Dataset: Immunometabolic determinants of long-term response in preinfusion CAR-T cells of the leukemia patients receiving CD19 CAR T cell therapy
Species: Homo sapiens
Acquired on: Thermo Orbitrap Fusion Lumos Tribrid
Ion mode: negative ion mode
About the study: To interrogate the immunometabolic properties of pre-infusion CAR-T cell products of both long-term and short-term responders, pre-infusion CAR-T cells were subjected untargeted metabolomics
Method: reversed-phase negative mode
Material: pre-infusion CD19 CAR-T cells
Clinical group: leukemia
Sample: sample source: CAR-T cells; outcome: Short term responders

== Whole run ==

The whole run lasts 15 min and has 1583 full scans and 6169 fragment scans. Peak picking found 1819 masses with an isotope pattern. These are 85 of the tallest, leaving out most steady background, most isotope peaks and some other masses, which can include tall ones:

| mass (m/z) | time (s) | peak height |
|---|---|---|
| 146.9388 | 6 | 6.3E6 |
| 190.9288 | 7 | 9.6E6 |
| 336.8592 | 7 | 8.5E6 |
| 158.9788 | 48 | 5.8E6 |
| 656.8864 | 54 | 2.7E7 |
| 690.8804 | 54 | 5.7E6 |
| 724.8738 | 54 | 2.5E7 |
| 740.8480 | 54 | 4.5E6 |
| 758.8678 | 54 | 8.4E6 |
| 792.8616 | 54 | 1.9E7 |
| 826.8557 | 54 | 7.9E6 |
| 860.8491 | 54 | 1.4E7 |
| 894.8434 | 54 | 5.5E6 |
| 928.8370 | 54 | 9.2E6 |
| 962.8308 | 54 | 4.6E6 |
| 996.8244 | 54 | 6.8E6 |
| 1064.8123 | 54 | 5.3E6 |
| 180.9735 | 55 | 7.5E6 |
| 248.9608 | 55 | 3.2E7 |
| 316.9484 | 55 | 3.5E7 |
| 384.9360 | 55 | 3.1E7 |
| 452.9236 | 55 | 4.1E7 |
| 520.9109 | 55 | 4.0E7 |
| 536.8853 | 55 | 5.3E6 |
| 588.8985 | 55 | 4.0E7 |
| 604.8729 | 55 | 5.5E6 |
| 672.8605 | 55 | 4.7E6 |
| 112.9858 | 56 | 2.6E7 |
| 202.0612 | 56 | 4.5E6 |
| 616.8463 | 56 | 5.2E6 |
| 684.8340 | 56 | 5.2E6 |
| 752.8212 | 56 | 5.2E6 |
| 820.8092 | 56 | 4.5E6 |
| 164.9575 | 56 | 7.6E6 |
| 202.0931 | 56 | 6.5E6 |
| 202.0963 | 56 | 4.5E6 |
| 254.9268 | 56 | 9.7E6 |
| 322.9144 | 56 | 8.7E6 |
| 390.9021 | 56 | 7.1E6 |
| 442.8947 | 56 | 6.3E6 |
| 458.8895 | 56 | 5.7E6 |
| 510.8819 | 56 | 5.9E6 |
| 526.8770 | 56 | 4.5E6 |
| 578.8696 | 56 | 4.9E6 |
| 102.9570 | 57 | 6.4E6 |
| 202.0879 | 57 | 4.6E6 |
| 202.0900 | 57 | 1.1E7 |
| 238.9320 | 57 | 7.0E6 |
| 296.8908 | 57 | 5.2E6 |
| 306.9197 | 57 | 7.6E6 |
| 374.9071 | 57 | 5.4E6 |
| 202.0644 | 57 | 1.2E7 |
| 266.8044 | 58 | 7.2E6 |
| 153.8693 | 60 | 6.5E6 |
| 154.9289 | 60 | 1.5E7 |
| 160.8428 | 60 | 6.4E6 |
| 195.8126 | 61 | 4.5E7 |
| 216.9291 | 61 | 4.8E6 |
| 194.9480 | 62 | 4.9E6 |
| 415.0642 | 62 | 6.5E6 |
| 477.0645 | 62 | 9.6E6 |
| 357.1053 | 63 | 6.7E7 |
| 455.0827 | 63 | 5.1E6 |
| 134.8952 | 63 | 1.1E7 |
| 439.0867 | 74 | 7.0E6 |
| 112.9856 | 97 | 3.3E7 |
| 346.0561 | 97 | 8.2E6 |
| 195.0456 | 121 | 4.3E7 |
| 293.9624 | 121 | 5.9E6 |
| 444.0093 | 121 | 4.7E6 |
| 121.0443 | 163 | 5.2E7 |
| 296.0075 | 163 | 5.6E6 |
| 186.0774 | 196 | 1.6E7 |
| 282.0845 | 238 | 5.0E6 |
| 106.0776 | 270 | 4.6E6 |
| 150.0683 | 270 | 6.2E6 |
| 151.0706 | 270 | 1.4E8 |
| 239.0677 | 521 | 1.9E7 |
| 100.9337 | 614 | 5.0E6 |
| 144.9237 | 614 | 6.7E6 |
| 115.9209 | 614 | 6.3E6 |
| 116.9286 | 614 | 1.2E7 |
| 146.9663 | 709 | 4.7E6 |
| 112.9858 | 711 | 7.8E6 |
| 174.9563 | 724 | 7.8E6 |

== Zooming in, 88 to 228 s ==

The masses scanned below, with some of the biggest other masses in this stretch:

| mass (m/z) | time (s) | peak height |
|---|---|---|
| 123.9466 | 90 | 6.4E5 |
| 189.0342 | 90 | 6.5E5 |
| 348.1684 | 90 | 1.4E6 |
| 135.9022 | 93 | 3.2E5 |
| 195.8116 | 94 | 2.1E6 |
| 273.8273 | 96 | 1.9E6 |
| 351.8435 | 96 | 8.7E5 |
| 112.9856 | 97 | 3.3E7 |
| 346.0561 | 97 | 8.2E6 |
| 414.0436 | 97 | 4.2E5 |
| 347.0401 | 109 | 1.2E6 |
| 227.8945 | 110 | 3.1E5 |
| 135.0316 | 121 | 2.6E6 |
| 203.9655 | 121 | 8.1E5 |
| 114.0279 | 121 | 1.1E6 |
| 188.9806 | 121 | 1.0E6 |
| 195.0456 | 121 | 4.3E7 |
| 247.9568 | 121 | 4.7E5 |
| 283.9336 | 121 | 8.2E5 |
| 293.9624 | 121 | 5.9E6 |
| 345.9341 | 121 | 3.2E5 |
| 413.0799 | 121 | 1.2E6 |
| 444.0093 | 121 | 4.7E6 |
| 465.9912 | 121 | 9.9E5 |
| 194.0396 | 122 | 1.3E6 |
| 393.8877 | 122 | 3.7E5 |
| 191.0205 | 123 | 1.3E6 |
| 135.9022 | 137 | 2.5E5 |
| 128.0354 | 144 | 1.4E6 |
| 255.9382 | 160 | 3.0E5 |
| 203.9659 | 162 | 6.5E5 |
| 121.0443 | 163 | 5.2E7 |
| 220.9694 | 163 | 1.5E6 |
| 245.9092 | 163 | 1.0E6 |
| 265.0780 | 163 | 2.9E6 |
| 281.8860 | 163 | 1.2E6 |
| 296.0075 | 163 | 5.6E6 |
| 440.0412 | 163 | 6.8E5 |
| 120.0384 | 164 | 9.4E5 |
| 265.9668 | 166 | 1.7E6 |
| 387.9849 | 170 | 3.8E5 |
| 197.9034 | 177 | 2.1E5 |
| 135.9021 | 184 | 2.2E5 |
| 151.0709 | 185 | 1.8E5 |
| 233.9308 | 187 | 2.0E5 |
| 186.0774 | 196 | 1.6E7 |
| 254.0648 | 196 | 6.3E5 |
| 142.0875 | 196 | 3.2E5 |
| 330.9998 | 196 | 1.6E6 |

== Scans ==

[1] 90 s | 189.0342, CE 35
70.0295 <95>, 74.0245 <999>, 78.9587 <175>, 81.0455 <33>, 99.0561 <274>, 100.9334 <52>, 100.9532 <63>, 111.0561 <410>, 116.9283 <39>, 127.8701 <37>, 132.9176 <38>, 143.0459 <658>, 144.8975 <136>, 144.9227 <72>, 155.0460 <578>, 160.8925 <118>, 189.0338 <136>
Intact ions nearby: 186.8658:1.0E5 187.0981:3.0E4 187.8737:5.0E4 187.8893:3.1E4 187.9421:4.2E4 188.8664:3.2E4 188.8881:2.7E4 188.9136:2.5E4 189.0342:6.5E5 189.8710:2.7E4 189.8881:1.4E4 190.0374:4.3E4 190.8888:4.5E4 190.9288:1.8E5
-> Likely formula C6H10N2O3S ([M-H]-, ion C6H9N2O3S-). Confidence 0.97. Likely class: Carboxylic acids and derivatives.
Annotated peaks:
70.0295: C3H4NO-
74.0245: C2H4NO2-
99.0561: C4H7N2O- (loss of C2H2O2S)
111.0561: C5H7N2O- (loss of CH2O2S)
143.0459: C5H7N2O3- (loss of CH2S)
155.0460: C6H7N2O3- (loss of H2S)
189.0338: C6H9N2O3S- (precursor)
Ranked candidates for C6H10N2O3S [M-H]-:
0.23 2-[[(4R)-1,3-thiazolidine-4-carbonyl]amino]acetic acid, O=C(O)CNC(=O)C1CSCN1 (in silico)
0.77 none of these

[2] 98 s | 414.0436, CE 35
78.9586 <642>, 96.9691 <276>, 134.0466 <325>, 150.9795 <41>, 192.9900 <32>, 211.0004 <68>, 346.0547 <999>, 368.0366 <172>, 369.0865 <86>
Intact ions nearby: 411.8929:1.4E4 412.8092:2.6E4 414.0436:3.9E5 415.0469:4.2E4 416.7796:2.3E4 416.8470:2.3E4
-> Tentative composition C11H14N5NaO9P-. Confidence 0.89. Likely class: Purine nucleotides. Another ion of the same compound would help confirm this.
Annotated peaks:
78.9586: O3P-
96.9691: H2O4P-
346.0547: C10H13N5O7P- (loss of CHNaO2)
368.0366: C10H12N5NaO7P- (loss of CH2O2)

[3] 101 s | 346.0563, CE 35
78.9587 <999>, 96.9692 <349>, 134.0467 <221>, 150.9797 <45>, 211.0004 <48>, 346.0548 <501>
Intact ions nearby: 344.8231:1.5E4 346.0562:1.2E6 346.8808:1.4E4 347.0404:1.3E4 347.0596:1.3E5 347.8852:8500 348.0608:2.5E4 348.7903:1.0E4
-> adenosine 5'-monophosphate, C10H14N5O7P, [M-H]-, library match (level 2). SMILES Nc1ncnc2c1ncn2C1OC(COP(=O)(O)O)C(O)C1O Could also be 2'-Deoxyguanosine 5'-monophosphate (Nc1nc(=O)c2ncn(C3CC(O)C(COP(=O)(O)O)O3)c2[nH]1). Belongs to Nucleosides, nucleotides, and analogues > Purine nucleotides.
Annotated peaks:
78.9587: O3P-
96.9692: H2O4P-
134.0467: C5H4N5-
150.9797: C3H4O5P-
211.0004: C5H8O7P-
346.0548: C10H13N5O7P- (precursor)

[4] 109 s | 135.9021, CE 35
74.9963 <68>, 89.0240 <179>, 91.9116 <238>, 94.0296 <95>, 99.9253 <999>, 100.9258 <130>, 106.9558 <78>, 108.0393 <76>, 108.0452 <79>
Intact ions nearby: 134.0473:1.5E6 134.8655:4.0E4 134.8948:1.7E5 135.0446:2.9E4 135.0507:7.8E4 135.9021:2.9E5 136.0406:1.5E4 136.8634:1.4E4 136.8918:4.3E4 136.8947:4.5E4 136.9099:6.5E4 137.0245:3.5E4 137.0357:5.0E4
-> Neutral losses: HCl to 99.9253, CO2 to 91.9116. No confident formula. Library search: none.

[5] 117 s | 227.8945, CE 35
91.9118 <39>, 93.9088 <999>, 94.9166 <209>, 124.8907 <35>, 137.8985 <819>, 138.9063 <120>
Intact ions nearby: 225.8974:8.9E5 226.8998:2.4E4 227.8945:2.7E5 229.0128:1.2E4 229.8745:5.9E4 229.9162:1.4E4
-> Likely inorganic or metal-containing ion. Confidence 0.80.

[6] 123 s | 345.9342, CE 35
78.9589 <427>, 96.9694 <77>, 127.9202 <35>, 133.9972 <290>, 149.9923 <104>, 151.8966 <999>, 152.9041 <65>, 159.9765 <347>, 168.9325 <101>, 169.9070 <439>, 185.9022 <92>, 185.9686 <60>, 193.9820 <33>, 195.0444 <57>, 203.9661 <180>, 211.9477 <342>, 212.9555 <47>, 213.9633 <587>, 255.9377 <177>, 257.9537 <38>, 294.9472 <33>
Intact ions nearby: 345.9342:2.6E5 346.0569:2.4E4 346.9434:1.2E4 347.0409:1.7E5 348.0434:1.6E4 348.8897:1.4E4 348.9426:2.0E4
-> Likely inorganic or metal-containing ion. Confidence 0.65.

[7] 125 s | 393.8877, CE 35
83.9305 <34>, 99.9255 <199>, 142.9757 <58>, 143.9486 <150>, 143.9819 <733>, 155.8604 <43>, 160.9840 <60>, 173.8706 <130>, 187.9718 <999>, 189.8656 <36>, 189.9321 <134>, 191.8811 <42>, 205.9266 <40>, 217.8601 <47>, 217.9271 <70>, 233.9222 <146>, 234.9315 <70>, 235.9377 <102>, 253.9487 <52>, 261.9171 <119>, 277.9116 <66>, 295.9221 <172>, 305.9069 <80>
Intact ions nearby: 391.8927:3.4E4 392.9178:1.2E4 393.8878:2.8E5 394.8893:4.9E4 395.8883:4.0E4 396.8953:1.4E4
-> Likely inorganic or metal-containing ion. Confidence 0.65.

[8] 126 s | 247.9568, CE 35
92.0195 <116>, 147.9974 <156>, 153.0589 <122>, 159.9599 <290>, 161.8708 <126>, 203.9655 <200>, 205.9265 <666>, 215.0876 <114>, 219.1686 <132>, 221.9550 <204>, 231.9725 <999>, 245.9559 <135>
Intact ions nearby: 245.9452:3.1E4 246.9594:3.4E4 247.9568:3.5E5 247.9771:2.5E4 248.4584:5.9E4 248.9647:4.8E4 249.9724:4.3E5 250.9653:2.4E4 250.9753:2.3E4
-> Likely multiply charged ion. Another ion of the same compound would help confirm this. Confidence 0.90.

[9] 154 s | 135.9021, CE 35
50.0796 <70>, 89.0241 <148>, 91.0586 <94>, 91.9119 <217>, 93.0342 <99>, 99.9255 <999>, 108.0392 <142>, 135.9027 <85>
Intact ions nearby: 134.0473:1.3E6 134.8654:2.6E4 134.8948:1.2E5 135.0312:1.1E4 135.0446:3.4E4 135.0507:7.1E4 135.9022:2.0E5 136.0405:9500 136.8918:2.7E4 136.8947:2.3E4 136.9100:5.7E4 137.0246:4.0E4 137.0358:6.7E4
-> Neutral losses: HCl to 99.9255, CO2 to 91.9119. No confident formula. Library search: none.

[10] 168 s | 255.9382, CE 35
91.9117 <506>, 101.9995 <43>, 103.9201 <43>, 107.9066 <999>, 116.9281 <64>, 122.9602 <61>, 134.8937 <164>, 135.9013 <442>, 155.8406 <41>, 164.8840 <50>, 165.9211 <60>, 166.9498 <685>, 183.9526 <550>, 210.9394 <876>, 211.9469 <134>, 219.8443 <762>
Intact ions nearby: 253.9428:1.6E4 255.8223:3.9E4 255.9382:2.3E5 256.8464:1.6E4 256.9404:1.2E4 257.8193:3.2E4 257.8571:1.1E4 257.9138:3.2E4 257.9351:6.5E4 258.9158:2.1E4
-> Likely inorganic or metal-containing ion. Confidence 0.65.

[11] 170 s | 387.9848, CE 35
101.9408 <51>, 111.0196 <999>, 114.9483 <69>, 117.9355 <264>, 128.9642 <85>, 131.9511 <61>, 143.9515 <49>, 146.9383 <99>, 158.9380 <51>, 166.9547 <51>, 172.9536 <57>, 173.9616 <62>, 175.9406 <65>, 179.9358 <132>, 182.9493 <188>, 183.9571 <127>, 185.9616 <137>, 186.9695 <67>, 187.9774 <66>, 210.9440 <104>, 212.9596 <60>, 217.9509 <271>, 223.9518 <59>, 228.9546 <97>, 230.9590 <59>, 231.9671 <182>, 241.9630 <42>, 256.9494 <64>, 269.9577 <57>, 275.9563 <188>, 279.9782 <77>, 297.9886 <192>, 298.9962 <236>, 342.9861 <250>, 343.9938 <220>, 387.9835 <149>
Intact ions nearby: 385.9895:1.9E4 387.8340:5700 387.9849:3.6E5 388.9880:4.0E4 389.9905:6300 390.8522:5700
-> Likely inorganic or metal-containing ion. Confidence 0.80.

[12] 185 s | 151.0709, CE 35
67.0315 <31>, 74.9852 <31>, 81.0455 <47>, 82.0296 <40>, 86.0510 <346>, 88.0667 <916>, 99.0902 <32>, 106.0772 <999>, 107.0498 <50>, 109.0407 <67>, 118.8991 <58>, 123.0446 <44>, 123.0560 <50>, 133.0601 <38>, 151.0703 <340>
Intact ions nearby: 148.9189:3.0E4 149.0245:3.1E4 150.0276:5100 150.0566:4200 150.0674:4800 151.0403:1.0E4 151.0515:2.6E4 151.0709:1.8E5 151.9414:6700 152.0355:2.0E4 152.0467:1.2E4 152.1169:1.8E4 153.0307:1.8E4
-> No confident formula. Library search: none.

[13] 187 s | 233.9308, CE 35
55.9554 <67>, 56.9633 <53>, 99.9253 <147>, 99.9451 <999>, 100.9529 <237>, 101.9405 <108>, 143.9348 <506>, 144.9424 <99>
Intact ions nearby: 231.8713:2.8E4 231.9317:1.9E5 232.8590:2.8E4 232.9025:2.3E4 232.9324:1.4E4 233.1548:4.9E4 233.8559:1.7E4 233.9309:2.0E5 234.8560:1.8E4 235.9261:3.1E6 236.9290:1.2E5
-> Likely inorganic or metal-containing ion. Confidence 0.80.

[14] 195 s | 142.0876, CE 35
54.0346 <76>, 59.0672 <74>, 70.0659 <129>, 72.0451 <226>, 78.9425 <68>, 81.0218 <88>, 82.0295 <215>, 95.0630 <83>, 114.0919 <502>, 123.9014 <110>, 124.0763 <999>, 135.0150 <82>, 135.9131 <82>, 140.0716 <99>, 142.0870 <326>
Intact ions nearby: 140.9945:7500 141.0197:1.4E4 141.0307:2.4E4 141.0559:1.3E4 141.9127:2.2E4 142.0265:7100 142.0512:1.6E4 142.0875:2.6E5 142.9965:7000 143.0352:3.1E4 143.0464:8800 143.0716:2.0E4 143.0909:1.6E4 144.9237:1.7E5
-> Ion formula C7H12NO2-; adduct and structure open. Confidence 1.00.
Annotated peaks:
54.0346: C3H4N- (loss of C4H8O2)
70.0659: C4H8N- (loss of C3H4O2)
72.0451: C3H6NO- (loss of C4H6O)
82.0295: C4H4NO- (loss of C3H8O)
114.0919: C6H12NO- (loss of CO)
124.0763: C7H10NO- (loss of H2O)
142.0870: C7H12NO2- (precursor)

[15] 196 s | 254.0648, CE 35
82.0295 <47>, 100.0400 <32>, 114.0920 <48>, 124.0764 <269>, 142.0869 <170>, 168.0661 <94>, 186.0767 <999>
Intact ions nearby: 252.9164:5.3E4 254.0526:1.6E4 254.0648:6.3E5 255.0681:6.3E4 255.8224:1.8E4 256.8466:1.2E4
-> Likely formula C8H13NO4 ([M-H+HCOONa]-, ion C9H13NNaO6-). Another ion of the same compound would help confirm this. Confidence 0.93.
Annotated peaks:
82.0295: C4H4NO-
114.0920: C6H12NO-
124.0764: C7H10NO-
142.0869: C7H12NO2-
168.0661: C8H10NO3- (loss of CH3NaO3)
186.0767: C8H12NO4- (loss of CHNaO2)

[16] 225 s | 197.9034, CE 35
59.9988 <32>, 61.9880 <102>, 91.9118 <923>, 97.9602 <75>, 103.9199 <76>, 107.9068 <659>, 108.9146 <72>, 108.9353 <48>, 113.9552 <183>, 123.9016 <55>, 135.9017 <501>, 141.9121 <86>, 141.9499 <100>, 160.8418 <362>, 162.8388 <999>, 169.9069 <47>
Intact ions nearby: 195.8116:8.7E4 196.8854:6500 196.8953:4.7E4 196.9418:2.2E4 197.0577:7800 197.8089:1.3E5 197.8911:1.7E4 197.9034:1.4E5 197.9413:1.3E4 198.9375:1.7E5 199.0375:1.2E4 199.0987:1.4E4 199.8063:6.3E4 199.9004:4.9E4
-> Likely inorganic or metal-containing ion. Confidence 0.80. The spectrum may be mixed.

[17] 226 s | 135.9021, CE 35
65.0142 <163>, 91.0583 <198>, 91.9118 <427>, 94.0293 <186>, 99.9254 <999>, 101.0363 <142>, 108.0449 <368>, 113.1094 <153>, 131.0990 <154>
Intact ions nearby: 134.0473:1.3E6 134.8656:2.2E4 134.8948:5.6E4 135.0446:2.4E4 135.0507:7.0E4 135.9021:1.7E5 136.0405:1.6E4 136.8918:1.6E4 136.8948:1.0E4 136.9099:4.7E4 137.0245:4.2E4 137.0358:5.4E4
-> Neutral losses: HCl to 99.9254, CO2 to 91.9118. No confident formula. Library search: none.

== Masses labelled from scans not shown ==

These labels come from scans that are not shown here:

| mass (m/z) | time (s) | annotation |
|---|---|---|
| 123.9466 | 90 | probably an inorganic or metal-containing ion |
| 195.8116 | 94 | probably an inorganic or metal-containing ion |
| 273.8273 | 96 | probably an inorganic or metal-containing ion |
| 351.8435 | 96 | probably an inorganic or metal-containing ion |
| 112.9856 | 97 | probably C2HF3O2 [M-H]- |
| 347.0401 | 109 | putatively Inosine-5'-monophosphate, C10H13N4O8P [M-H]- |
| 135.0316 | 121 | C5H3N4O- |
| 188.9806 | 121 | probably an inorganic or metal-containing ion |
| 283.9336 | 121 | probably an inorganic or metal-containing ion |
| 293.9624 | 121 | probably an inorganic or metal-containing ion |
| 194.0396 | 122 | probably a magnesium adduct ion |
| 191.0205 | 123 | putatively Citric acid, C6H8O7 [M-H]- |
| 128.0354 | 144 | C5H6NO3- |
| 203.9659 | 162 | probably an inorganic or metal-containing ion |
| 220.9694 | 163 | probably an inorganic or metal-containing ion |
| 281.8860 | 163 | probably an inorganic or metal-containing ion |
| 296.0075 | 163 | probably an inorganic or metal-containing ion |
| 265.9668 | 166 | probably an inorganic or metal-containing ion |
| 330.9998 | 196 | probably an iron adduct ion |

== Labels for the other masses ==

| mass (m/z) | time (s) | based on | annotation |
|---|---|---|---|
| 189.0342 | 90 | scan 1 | probably C6H10N2O3S [M-H]- |
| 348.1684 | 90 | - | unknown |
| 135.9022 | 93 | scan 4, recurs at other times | unknown (perhaps background, or a peak's tail) |
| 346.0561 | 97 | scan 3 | putatively adenosine 5'-monophosphate or an isomer, C10H14N5O7P [M-H]- |
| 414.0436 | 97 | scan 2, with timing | probably [M-H+HCOONa]- of the molecule that gives 346.0561 (putatively adenosine 5'-monophosphate or an isomer) |
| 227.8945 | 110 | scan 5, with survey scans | probably an isotope peak of 225.8974 |
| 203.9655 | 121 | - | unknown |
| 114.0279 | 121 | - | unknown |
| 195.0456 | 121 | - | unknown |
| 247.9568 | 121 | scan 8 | probably a multiply charged ion |
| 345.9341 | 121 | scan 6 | probably an inorganic or metal-containing ion |
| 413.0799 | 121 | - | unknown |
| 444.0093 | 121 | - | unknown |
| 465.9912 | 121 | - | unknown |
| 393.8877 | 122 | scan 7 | probably an inorganic or metal-containing ion |
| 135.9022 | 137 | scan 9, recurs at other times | unknown (perhaps background, or a peak's tail) |
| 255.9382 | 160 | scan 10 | probably an inorganic or metal-containing ion |
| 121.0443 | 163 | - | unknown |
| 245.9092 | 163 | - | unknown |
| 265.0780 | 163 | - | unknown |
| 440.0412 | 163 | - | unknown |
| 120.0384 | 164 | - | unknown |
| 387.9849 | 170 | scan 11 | probably an inorganic or metal-containing ion |
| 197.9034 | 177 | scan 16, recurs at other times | probably an inorganic or metal-containing ion (perhaps background, or a peak's tail) |
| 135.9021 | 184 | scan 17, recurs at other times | unknown (perhaps background, or a peak's tail) |
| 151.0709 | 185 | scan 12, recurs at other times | unknown (perhaps background, or a peak's tail) |
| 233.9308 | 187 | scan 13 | probably an inorganic or metal-containing ion |
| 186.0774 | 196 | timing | probably [M-H]- of the molecule that gives 254.0648 (C8H13NO4) |
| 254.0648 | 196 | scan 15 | probably C8H13NO4 [M-H+HCOONa]- |
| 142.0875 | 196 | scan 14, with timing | C7H12NO2-, probably an in-source fragment of the molecule that gives 254.0648 (C8H13NO4) |

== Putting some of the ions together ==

- At 97 s, 2 masses probably come from one molecule, putatively adenosine 5'-monophosphate or an isomer (C10H14N5O7P): 346.0561 [M-H]- and 414.0436 [M-H+HCOONa]-.
- At 196 s, 3 masses probably come from one molecule, C8H13NO4: 254.0648 [M-H+HCOONa]-, 186.0774 [M-H]- and 142.0875 fragment.